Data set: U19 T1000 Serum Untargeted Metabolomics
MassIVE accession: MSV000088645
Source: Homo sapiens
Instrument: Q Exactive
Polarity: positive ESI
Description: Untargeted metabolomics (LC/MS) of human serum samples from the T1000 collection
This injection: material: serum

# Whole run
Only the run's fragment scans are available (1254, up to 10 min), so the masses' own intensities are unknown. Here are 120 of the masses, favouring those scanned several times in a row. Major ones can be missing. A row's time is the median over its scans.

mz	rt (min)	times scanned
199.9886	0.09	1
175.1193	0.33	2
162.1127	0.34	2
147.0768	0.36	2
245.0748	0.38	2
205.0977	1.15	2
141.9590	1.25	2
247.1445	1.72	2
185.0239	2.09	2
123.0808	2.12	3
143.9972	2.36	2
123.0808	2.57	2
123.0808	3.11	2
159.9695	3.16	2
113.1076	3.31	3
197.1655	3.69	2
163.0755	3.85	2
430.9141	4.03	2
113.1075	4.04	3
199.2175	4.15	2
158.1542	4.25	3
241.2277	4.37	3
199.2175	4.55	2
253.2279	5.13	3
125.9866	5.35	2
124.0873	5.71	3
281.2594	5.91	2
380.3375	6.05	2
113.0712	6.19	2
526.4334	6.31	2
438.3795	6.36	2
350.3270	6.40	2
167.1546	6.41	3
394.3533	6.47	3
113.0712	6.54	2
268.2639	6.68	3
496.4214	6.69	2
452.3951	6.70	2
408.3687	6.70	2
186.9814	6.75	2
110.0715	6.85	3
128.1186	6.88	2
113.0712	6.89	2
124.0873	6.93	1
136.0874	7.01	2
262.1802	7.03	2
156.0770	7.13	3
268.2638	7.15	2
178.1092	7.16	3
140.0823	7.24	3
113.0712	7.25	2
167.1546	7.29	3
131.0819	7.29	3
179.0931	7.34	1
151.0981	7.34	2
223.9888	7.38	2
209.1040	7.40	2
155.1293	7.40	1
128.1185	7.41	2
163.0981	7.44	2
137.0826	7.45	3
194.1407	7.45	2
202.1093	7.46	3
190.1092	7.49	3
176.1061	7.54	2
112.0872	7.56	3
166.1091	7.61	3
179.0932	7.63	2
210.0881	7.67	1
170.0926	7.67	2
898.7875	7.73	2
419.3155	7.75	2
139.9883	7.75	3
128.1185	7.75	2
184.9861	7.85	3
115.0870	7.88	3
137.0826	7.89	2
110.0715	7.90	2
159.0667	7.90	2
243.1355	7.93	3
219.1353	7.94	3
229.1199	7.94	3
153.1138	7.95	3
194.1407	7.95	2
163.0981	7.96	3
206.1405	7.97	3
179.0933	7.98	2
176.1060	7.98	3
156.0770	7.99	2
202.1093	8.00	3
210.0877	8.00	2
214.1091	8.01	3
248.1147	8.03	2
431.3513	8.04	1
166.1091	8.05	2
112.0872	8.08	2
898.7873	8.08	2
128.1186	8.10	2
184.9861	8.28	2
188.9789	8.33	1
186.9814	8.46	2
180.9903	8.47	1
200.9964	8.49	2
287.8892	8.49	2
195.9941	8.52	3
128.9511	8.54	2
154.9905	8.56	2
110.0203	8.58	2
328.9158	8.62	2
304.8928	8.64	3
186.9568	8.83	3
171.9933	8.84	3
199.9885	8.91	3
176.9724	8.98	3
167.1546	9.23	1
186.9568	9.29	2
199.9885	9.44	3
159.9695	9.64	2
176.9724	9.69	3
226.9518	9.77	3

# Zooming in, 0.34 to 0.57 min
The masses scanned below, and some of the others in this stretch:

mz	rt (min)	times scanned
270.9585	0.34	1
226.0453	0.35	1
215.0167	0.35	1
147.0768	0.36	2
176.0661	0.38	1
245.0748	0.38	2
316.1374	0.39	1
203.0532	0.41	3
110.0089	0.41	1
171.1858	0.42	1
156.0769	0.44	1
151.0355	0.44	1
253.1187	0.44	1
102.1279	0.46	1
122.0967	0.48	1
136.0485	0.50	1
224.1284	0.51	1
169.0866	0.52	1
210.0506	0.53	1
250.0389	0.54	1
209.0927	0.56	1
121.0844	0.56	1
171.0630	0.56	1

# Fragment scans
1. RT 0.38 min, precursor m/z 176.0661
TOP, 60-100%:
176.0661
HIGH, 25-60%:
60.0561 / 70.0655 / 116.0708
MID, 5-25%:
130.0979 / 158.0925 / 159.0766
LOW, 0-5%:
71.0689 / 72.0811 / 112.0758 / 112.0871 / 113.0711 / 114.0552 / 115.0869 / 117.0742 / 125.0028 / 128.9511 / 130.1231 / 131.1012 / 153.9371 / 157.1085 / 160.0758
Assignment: Best ion formula, uncertain: C5H10N3O4+. Possibly formed in the source. (p = 0.70).
Fragment ions:
m/z 70.0655 C4H8N+
m/z 72.0811 C4H10N+
m/z 176.0661 precursor

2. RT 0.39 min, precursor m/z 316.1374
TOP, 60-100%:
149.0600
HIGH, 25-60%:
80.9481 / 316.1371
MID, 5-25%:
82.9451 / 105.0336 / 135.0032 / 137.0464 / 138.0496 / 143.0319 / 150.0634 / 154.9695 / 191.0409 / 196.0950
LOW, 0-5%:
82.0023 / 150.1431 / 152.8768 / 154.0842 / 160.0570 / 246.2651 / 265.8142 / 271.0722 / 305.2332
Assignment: [M+Na]+ of C12H23NO7; probably CC(C)CC(NC(C=O)C(O)C(O)C(O)CO)C(=O)O or a near isomer. This scan alone may not settle the call. (p = 0.78).
Fragment ions:
m/z 105.0336 C7H5O+
m/z 143.0319 C4H8NaO4+
m/z 149.0600 C9H9O2+
m/z 154.0842 C6H13NNaO2+
m/z 196.0950 C8H15NNaO3+
m/z 316.1371 precursor
Possible structures for C12H23NO7 [M+Na]+ (probability):
0.32 CC(C)CC(NC(C=O)C(O)C(O)C(O)CO)C(=O)O
0.06 CCC(C)C(NC(C=O)C(O)C(O)C(O)CO)C(=O)O (in silico)
0.62 not listed

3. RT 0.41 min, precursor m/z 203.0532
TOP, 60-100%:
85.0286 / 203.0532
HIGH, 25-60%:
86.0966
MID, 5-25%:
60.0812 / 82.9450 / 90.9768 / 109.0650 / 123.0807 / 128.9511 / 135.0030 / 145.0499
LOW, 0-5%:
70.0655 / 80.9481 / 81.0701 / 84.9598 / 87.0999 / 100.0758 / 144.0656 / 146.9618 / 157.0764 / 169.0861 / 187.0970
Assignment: By mass alone: 157.0764 C10H9N2+.

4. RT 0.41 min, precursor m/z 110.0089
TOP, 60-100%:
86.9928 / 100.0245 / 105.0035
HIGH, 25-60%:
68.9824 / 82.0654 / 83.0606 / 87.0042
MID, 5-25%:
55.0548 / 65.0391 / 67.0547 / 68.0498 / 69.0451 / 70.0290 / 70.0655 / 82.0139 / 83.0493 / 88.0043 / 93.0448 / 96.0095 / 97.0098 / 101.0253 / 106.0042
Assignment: Probably not a sample metabolite as such: magnesium adduct ion, MgC3H4NO2+. (p = 0.79)

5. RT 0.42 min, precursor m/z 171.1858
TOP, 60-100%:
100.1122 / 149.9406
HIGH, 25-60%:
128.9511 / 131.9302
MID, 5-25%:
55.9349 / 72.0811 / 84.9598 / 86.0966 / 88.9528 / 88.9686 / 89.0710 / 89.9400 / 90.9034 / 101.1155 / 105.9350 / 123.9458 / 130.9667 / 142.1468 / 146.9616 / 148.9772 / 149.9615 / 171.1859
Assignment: Likely formula C10H22N2 ([M+H]+, ion C10H23N2+). Some main peaks are unassigned, so the spectrum may be mixed.

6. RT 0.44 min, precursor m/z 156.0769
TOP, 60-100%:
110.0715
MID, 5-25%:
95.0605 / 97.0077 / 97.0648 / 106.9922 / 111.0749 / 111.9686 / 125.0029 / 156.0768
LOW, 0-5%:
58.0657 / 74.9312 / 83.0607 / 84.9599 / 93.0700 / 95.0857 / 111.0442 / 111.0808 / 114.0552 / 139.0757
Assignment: Tentatively histidine, NC(Cc1c[nH]cn1)C(=O)O (C6H9N3O2, [M+H]+). (p = 0.56).
Fragment ions:
m/z 95.0605 C5H7N2+ loss of CH3NO2
m/z 110.0715 C5H8N3+ loss of CH2O2
m/z 156.0768 precursor
Possible structures for C6H9N3O2 [M+H]+ (probability):
0.56 histidine, NC(Cc1c[nH]cn1)C(=O)O
0.44 not listed

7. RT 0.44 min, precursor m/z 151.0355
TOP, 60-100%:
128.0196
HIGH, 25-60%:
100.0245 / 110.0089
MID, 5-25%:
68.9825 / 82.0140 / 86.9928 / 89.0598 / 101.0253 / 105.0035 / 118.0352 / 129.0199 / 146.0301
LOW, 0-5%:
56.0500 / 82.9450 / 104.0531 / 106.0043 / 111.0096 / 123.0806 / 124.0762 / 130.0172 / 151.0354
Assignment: Probably not a sample metabolite as such: magnesium adduct ion, MgC5H7N2O2+. (p = 0.79)

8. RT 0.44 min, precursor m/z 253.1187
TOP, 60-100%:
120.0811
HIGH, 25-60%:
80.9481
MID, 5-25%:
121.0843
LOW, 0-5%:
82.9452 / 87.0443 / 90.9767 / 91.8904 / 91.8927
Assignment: [M+H]+ of C12H16N2O4; probably H-Phe-Ser-OH, NC(Cc1ccccc1)C(=O)NC(CO)C(=O)O or a near isomer. (p = 0.73). Class: Carboxylic acids and derivatives.
Fragment ions:
m/z 120.0811 C8H10N+

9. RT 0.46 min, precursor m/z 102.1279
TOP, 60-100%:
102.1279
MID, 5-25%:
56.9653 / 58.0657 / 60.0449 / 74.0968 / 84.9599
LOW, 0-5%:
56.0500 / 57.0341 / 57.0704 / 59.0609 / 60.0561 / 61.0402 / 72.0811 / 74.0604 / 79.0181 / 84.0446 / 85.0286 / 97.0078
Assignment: Likely formula C6H15N ([M+H]+, ion C6H16N+).

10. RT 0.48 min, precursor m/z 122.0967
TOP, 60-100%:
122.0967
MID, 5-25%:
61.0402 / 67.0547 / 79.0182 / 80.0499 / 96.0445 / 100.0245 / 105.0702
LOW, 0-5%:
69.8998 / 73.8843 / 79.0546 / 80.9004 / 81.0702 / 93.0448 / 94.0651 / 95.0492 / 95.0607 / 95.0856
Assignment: Ion formula C8H12N+; adduct and structure open.

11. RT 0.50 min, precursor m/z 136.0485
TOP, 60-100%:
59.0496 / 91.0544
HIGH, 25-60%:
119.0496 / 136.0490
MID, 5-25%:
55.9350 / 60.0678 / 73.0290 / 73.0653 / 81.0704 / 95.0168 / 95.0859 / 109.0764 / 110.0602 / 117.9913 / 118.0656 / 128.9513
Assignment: Best ion formula, uncertain: C4H7N3NaO+. Another ion of the same compound would help confirm this.

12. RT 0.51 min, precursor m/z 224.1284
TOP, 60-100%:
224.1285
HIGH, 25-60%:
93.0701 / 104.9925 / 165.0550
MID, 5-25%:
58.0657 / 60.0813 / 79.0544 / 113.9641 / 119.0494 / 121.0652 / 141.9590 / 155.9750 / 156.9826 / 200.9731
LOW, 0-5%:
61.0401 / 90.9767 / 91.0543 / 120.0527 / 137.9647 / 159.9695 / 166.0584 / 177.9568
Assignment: Best ion formula, uncertain: C12H18NO3+. (p = 0.57).
Fragment ions:
m/z 58.0657 C3H8N+
m/z 60.0813 C3H10N+
m/z 79.0544 C6H7+
m/z 91.0543 C7H7+
m/z 93.0701 C7H9+
m/z 119.0494 C8H7O+
m/z 121.0652 C8H9O+
m/z 165.0550 C9H9O3+ loss of C3H9N
m/z 224.1285 precursor

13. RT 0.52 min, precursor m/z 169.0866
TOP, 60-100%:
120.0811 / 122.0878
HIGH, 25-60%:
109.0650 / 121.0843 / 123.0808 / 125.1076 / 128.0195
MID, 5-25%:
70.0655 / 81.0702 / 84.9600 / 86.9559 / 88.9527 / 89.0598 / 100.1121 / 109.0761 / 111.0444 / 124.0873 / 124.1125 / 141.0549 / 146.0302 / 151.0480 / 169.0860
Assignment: Losses from the precursor: C2H4 to 141.0549, CH2O2 to 123.0808, C2H4O2 to 109.0650. By mass alone: 141.0549 C7H9O3+, 124.0873 C6H10N3+, 123.0808 C8H11O+, 120.0811 C8H10N+, 111.0444 C6H7O2+, 109.0761 C6H9N2+, 109.0650 C7H9O+, 89.0598 C4H9O2+, 81.0702 C6H9+. Possible markers: 120.0811 (phenylalanine immonium).

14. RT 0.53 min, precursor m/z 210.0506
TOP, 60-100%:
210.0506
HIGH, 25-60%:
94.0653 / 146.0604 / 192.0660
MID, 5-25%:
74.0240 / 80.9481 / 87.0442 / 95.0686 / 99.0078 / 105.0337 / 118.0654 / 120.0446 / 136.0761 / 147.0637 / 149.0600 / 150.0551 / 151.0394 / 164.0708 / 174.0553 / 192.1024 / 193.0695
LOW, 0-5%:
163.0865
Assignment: By mass alone: 99.0078 C4H3O3+, 87.0442 C4H7O2+, 74.0240 C2H4NO2+.

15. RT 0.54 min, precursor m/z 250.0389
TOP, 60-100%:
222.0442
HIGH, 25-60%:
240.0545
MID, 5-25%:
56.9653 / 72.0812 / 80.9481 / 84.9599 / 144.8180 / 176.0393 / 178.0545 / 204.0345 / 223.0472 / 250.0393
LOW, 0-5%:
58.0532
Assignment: Probably not a sample metabolite as such: calcium adduct ion, CaC10H12NO4+. (p = 0.67)

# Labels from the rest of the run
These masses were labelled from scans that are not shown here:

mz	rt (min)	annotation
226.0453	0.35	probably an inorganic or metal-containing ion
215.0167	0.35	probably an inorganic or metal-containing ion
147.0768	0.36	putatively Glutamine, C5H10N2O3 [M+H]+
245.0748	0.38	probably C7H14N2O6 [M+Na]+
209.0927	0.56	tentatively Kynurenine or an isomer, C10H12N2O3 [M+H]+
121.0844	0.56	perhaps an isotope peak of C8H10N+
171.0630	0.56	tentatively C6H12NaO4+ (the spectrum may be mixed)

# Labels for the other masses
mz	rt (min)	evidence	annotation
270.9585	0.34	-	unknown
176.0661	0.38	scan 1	tentatively C5H10N3O4+
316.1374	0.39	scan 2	likely CC(C)CC(NC(C=O)C(O)C(O)C(O)CO)C(=O)O or an isomer, C12H23NO7 [M+Na]+
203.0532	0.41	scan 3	unknown
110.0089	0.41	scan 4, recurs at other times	probably a magnesium adduct ion (perhaps background, or a peak's tail)
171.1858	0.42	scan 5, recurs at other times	probably C10H22N2 [M+H]+ (the spectrum may be mixed) (perhaps background, or a peak's tail)
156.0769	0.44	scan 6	tentatively histidine, C6H9N3O2 [M+H]+
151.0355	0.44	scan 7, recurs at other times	probably a magnesium adduct ion (perhaps background, or a peak's tail)
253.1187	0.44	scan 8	likely H-Phe-Ser-OH or an isomer, C12H16N2O4 [M+H]+
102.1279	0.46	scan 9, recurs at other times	probably C6H15N [M+H]+ (perhaps background, or a peak's tail)
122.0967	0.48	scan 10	probably C8H12N+
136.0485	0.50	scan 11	tentatively C4H7N3NaO+
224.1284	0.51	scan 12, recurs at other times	tentatively C12H18NO3+ (perhaps background, or a peak's tail)
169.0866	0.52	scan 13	unknown
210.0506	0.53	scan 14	unknown
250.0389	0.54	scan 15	probably a calcium adduct ion